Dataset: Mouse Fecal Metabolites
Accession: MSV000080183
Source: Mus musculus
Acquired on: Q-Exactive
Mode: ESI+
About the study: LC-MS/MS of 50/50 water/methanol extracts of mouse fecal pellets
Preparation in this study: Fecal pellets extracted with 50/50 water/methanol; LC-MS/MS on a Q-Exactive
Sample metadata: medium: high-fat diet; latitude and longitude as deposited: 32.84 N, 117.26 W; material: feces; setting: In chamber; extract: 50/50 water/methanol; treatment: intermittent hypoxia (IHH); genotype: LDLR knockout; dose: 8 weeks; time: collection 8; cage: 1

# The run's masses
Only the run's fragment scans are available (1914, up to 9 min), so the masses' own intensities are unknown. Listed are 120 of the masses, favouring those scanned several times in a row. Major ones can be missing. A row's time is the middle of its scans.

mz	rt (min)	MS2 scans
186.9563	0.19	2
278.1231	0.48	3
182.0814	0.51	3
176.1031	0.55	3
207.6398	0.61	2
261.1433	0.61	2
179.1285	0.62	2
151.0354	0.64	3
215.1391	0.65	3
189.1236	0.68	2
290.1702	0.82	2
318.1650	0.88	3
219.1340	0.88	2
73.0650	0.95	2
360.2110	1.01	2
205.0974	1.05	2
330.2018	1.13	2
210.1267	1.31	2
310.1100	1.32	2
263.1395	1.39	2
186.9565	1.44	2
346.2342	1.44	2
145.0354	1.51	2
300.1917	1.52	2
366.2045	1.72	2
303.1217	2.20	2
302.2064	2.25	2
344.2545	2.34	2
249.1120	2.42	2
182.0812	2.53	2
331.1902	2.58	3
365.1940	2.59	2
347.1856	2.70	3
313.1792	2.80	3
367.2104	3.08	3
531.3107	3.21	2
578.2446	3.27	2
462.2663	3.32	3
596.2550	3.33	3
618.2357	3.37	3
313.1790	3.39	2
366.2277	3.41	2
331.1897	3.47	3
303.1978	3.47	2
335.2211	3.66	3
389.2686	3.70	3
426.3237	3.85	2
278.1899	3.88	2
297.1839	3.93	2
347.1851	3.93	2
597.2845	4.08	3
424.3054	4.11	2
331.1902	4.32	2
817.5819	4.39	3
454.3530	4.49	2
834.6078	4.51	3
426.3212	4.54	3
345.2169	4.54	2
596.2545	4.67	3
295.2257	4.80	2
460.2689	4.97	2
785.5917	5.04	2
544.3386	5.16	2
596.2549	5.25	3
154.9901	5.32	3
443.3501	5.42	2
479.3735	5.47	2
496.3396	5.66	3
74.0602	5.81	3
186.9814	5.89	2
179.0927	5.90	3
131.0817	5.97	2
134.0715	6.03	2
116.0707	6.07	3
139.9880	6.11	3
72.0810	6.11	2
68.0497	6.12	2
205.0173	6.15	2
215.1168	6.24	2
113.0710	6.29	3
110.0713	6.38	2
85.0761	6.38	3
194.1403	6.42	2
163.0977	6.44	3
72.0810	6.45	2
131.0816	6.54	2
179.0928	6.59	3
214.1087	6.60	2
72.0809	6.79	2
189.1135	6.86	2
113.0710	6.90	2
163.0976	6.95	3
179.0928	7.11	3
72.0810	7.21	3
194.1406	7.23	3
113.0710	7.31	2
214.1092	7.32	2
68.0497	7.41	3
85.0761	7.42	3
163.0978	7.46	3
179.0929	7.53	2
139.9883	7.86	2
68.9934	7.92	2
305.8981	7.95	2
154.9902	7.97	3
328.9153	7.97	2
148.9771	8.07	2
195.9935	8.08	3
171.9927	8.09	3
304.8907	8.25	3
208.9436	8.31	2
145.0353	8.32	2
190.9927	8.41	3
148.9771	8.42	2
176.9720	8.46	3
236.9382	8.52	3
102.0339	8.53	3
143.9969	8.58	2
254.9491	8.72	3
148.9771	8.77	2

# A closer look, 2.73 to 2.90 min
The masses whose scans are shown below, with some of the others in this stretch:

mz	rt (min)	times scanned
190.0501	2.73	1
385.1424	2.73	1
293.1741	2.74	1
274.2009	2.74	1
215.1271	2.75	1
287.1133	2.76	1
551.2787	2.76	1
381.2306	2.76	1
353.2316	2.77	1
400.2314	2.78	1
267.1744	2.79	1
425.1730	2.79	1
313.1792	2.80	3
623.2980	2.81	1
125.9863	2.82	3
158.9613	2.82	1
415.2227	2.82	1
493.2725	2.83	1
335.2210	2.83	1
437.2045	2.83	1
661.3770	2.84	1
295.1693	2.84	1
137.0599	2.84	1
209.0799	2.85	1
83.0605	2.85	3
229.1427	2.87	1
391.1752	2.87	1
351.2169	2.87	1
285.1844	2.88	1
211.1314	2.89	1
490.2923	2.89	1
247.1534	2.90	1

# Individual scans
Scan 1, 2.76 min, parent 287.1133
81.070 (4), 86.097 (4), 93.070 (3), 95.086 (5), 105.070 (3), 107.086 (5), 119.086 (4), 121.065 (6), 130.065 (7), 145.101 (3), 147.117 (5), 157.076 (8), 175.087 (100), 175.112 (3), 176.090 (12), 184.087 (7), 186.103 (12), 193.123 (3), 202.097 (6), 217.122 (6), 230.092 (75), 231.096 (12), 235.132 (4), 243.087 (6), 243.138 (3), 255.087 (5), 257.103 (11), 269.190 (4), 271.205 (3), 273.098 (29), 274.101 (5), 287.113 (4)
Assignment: Best ion formula, uncertain: C14H15N4O3+. (p = 0.88).
Peaks:
- 81.070 = C6H9+
- 95.086 = C7H11+
- 107.086 = C8H11+
- 121.065 = C8H9O+
- 130.065 = C9H8N+
- 147.117 = C11H15+
- 157.076 = C10H9N2+
- 175.087 = C10H11N2O+
- 184.087 = C11H10N3+
- 186.103 = C11H12N3+
- 202.097 = C11H12N3O+ (loss of C3H3NO2)
- 230.092 = C12H12N3O2+ (loss of C2H3NO)
- 243.087 = C12H11N4O2+ (loss of C2H4O)
- 255.087 = C13H11N4O2+ (loss of CH4O)
- 257.103 = C13H13N4O2+ (loss of CH2O)
- 273.098 = C13H13N4O3+ (loss of CH2)
- 287.113 = precursor

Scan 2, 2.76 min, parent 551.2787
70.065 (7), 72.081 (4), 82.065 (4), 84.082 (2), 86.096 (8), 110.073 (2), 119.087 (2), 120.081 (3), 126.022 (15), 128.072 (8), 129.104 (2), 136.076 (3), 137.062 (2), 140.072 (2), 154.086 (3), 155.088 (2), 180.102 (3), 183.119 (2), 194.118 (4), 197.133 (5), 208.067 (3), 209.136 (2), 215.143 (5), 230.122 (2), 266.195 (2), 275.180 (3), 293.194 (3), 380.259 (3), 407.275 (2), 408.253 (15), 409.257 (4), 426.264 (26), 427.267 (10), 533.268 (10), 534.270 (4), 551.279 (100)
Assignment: Losses from the precursor: H2O to 533.268. Ranked ion formulas (unconfirmed): C28H43N2O7S+, score 0.61. The first would be C28H42N2O7S as [M+H]+. Assuming C28H43N2O7S+: assigned product ions: 533.268 C28H41N2O6S+, 426.264 C26H36NO4+, 408.253 C26H34NO3+, 230.122 C11H20NO2S+, 215.143 C15H19O+, 209.136 C13H21S+, 197.133 C15H17+, 194.118 C11H16NO2+, 183.119 C11H19S+, 180.102 C10H14NO2+, 155.088 C9H15S+, 154.086 C8H12NO2+, 136.076 C8H10NO+, 126.022 C2H8NO3S+, 120.081 C8H10N+, 119.087 C9H11+, 86.096 C5H12N+, 84.082 C5H10N+, 82.065 C5H8N+, 72.081 C4H10N+, 70.065 C4H8N+.

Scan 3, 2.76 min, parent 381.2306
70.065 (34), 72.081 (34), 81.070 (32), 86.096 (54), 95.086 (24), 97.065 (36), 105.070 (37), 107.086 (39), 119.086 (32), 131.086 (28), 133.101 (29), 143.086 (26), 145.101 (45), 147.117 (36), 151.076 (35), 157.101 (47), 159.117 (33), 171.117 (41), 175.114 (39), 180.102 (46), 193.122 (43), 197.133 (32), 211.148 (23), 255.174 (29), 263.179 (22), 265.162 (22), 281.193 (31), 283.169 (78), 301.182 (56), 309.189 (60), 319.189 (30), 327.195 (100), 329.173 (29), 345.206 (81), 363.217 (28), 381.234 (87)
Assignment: By mass alone: 171.117 C13H15+, 159.117 C12H15+, 157.101 C12H13+, 147.117 C11H15+, 145.101 C11H13+, 143.086 C11H11+, 133.101 C10H13+, 131.086 C10H11+, 119.086 C9H11+, 107.086 C8H11+, 105.070 C8H9+, 95.086 C7H11+, 86.096 C5H12N+, 81.070 C6H9+, 72.081 C4H10N+, 70.065 C4H8N+. Possible markers: 86.096 (leucine or isoleucine immonium), 70.065 (proline immonium).

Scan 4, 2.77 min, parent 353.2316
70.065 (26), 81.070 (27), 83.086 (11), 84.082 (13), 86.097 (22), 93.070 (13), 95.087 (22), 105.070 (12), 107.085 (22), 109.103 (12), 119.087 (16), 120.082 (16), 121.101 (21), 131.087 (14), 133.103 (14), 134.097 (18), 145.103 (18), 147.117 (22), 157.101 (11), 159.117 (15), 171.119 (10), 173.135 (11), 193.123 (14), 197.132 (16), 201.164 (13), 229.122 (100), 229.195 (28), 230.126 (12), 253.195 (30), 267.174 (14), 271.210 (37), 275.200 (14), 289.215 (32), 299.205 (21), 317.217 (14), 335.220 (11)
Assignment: Losses from the precursor: H2O to 335.220, CH2O2 + H2O to 289.215. By mass alone: 159.117 C12H15+, 157.101 C12H13+, 147.117 C11H15+, 134.097 C9H12N+, 121.101 C9H13+, 107.085 C8H11+, 105.070 C8H9+, 95.087 C7H11+, 93.070 C7H9+, 86.097 C5H12N+, 84.082 C5H10N+, 83.086 C6H11+, 81.070 C6H9+, 70.065 C4H8N+. Possible markers: 86.097 (leucine or isoleucine immonium), 70.065 (proline immonium).

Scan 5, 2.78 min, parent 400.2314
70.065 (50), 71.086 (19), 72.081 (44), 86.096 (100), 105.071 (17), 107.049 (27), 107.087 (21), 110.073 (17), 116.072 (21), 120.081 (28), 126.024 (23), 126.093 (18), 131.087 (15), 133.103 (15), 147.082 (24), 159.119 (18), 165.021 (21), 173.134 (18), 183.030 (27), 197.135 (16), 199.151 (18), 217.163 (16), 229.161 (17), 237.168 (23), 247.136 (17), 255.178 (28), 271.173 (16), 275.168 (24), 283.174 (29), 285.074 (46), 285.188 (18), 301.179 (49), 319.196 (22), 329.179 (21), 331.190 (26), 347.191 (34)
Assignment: Composition C20H34NO7+; not identified further. This scan alone may not settle the call. (p = 0.91).
Peaks:
- 71.086 = C5H11+
- 105.071 = C8H9+
- 107.049 = C7H7O+
- 173.134 = C13H17+
- 183.030 = C8H7O5+
- 283.174 = C12H27O7+
- 301.179 = C19H25O3+

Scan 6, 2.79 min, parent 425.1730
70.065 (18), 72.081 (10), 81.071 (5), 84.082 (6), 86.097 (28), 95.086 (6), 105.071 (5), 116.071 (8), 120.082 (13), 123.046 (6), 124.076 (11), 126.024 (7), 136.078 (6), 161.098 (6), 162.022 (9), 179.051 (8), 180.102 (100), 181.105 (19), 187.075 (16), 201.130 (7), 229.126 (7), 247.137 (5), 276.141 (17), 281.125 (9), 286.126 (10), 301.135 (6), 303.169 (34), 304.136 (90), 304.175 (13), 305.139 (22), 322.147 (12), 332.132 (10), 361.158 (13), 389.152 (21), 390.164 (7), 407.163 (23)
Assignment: Losses from the precursor: H2O to 407.163, 2 H2O to 389.152, CH2O2 + H2O to 361.158. By mass alone: 116.071 C5H10NO2+, 105.071 C8H9+, 95.086 C7H11+, 86.097 C5H12N+, 84.082 C5H10N+, 81.071 C6H9+, 72.081 C4H10N+, 70.065 C4H8N+. Possible markers: 86.097 (leucine or isoleucine immonium), 70.065 (proline immonium). Ranked ion formulas (unconfirmed): C20H29N2O6S+, score 0.40.

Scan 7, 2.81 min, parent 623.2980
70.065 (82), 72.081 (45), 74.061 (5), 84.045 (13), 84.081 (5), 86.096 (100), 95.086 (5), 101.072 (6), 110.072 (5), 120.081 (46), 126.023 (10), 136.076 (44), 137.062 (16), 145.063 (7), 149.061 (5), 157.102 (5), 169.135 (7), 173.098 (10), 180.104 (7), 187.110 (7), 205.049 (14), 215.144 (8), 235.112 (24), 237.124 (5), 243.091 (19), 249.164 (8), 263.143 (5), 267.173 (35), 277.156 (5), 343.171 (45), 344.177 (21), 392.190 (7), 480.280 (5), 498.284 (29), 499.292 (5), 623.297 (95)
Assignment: By mass alone: 169.135 C9H17N2O+, 157.102 C12H13+, 120.081 C8H10N+, 101.072 C4H9N2O+, 95.086 C7H11+, 86.096 C5H12N+, 84.081 C5H10N+, 84.045 C4H6NO+, 74.061 C3H8NO+, 72.081 C4H10N+, 70.065 C4H8N+. Possible markers: 120.081 (phenylalanine immonium), 86.096 (leucine or isoleucine immonium), 70.065 (proline immonium).

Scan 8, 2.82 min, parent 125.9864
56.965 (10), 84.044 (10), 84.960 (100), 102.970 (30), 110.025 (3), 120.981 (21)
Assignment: Likely calcium adduct ion: CaC3H4NO2+. (p = 0.65)

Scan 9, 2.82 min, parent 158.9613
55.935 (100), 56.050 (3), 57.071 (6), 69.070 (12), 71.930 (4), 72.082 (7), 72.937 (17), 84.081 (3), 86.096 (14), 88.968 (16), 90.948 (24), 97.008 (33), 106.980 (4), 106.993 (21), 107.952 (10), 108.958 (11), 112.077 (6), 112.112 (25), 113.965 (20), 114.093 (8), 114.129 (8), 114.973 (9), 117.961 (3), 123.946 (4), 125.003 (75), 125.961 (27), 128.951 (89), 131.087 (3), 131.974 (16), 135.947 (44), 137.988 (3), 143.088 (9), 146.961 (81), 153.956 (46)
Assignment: Likely salt cluster ion. (p = 0.80)

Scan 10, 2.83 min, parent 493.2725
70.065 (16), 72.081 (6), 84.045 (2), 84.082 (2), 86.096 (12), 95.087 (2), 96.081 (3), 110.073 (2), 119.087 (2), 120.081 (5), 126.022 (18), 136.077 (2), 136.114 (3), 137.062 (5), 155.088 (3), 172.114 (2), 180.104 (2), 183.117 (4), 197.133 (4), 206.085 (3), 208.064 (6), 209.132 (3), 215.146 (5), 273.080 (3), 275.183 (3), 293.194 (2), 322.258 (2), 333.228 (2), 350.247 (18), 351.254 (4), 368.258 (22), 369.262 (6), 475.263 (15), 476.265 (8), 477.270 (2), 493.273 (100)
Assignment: Losses from the precursor: H2O to 475.263. By mass alone: 120.081 C8H10N+, 96.081 C6H10N+, 95.087 C7H11+, 86.096 C5H12N+, 84.082 C5H10N+, 84.045 C4H6NO+, 72.081 C4H10N+, 70.065 C4H8N+. Possible markers: 120.081 (phenylalanine immonium), 86.096 (leucine or isoleucine immonium), 70.065 (proline immonium).

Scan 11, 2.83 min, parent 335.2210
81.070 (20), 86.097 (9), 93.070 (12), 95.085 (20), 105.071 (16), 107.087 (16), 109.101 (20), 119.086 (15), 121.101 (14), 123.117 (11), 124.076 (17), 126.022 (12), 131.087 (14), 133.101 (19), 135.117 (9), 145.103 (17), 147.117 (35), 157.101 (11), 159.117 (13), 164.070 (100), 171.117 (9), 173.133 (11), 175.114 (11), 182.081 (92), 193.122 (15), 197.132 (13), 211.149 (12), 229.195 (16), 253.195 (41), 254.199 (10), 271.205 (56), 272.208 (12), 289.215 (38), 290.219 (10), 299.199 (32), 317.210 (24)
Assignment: Composition C20H31O4+; not identified further. This scan alone may not settle the call. (p = 0.95).
Ranked candidates for C20H30O4 [M+H]+:
- C=CC1(C)CC(O)C2(CCC3C(C)(C(=O)O)CCCC3(C)C2=O)C1: 11%
- none of these: 89%
Peaks:
- 81.070 = C6H9+
- 93.070 = C7H9+
- 95.085 = C7H11+
- 105.071 = C8H9+
- 107.087 = C8H11+
- 109.101 = C8H13+
- 119.086 = C9H11+
- 121.101 = C9H13+
- 123.117 = C9H15+
- 133.101 = C10H13+
- 135.117 = C10H15+
- 147.117 = C11H15+
- 157.101 = C12H13+
- 159.117 = C12H15+
- 171.117 = C13H15+
- 173.133 = C13H17+
- 193.122 = C12H17O2+
- 229.195 = C17H25+
- 253.195 = C19H25+
- 271.205 = C19H27O+ (loss of CH2O2 + H2O)
- 289.215 = C19H29O2+ (loss of CH2O2)
- 299.199 = C20H27O2+ (loss of 2 H2O)
- 317.210 = C20H29O3+ (loss of H2O)

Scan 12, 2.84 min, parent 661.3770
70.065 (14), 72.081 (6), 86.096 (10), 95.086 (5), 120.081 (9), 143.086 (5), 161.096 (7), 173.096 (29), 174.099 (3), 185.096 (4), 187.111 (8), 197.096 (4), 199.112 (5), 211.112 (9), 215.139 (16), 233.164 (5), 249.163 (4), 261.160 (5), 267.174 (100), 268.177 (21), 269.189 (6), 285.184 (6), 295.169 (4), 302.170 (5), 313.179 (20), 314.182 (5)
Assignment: By mass alone: 143.086 C11H11+, 120.081 C8H10N+, 86.096 C5H12N+, 72.081 C4H10N+, 70.065 C4H8N+.

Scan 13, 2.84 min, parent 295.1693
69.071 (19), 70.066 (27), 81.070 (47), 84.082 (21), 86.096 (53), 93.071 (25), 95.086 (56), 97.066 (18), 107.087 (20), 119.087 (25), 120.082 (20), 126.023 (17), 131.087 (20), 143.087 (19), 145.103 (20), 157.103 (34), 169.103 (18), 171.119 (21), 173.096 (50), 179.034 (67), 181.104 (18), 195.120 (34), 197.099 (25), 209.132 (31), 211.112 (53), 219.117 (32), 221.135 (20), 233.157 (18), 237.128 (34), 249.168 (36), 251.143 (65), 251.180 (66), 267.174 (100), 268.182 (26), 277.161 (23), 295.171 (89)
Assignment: Losses from the precursor: CO to 267.174, CO2 to 251.180. By mass alone: 107.087 C8H11+, 97.066 C6H9O+, 95.086 C7H11+, 93.071 C7H9+, 86.096 C5H12N+, 84.082 C5H10N+, 81.070 C6H9+, 70.066 C4H8N+, 69.071 C5H9+. Possible markers: 86.096 (leucine or isoleucine immonium), 84.082 (lysine or pipecolate immonium), 70.066 (proline immonium).

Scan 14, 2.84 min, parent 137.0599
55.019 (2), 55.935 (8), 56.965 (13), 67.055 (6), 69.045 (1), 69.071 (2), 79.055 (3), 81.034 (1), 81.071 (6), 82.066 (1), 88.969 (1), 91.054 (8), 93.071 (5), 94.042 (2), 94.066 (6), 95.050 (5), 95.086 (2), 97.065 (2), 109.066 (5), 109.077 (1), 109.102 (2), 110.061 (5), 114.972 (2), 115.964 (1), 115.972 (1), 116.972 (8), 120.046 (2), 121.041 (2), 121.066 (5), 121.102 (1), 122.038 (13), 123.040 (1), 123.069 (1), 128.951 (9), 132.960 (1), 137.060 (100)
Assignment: Best ion formula, uncertain: C8H9O2+.

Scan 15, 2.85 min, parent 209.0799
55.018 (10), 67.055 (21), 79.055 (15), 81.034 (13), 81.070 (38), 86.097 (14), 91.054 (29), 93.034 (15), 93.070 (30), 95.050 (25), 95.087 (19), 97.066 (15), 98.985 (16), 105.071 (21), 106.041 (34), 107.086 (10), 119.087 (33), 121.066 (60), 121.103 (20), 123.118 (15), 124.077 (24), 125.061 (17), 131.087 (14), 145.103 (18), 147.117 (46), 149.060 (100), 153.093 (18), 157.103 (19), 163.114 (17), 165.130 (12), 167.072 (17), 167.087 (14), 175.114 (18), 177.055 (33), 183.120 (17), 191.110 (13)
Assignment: Losses from the precursor: CH4O to 177.055, C2H4O2 to 149.060. By mass alone: 107.086 C8H11+, 105.071 C8H9+, 97.066 C6H9O+, 95.087 C7H11+, 95.050 C6H7O+, 93.070 C7H9+, 93.034 C6H5O+, 91.054 C7H7+, 81.070 C6H9+, 81.034 C5H5O+, 79.055 C6H7+, 67.055 C5H7+, 55.018 C3H3O+. Possible markers: 91.054 (benzyl or tropylium).

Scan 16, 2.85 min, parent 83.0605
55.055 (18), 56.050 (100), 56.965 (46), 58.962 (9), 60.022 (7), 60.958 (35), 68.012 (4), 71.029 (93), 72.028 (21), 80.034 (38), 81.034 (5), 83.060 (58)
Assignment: Composition C4H7N2+; not identified further. This scan alone may not settle the call. Some main peaks are unassigned, so the spectrum may be mixed.

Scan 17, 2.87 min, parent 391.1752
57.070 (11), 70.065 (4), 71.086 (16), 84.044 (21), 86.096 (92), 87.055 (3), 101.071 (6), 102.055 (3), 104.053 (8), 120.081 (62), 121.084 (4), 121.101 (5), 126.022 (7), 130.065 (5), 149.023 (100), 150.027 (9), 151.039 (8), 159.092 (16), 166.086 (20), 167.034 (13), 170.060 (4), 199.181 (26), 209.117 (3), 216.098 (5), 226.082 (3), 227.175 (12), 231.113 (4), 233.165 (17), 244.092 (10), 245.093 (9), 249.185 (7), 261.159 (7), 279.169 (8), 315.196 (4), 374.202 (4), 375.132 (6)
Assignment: [M+H]+ of C22H22N4O3; probably H-trp-trp-oh, NC(Cc1c[nH]c2ccccc12)C(=O)NC(Cc1c[nH]c2ccccc12)C(=O)O or a near isomer. (p = 0.81). Class: Carboxylic acids and derivatives. This scan alone may not settle the call.
Peaks:
- 57.070 = C4H9+
- 70.065 = C4H8N+
- 71.086 = C5H11+
- 84.044 = C4H6NO+
- 86.096 = C5H12N+
- 101.071 = C4H9N2O+
- 120.081 = C8H10N+
- 121.101 = C9H13+
- 130.065 = C9H8N+
- 149.023 = C8H5O3+
- 151.039 = C8H7O3+
- 159.092 = C10H11N2+
- 166.086 = C9H12NO2+
- 170.060 = C11H8NO+
- 231.113 = C13H15N2O2+
- 245.093 = C13H13N2O3+

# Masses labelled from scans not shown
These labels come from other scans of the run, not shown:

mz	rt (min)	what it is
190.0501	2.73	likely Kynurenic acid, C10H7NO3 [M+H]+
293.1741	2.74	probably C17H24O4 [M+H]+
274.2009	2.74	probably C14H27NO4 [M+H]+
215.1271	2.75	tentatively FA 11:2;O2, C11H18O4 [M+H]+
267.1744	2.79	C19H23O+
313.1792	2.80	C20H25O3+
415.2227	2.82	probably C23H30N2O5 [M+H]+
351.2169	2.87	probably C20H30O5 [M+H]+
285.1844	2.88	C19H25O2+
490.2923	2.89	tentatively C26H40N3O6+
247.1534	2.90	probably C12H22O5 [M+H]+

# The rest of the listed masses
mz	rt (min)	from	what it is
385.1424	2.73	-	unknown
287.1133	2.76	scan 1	tentatively C14H15N4O3+
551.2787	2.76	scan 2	unknown
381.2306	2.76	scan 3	unknown
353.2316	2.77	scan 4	unknown
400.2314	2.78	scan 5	probably C20H34NO7+
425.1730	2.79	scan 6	unknown
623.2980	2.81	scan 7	unknown
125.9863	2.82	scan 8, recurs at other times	probably a calcium adduct ion (perhaps background, or a peak's tail)
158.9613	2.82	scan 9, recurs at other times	probably a salt cluster ion (perhaps background, or a peak's tail)
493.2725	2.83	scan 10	unknown
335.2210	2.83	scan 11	probably C20H31O4+
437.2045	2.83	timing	probably [M+Na]+ of the molecule that gives 415.2227 (C23H30N2O5)
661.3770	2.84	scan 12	unknown
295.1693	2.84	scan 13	unknown
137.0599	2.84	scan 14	tentatively C8H9O2+
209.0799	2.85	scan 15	unknown
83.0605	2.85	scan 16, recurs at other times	probably C4H7N2+ (the spectrum may be mixed) (perhaps background, or a peak's tail)
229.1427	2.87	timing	probably [M+H-H2O]+ of the molecule that gives 247.1534 (C12H22O5)
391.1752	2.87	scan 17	likely H-trp-trp-oh or an isomer, C22H22N4O3 [M+H]+
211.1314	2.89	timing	probably [M+H-2H2O]+ of the molecule that gives 247.1534 (C12H22O5)

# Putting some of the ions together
- At 2.82 min, 2 masses probably come from one molecule, C23H30N2O5: 415.2227 [M+H]+ and 437.2045 [M+Na]+.
- At 2.90 min, 3 masses probably come from one molecule, C12H22O5: 247.1534 [M+H]+, 229.1427 [M+H-H2O]+ and 211.1314 [M+H-2H2O]+.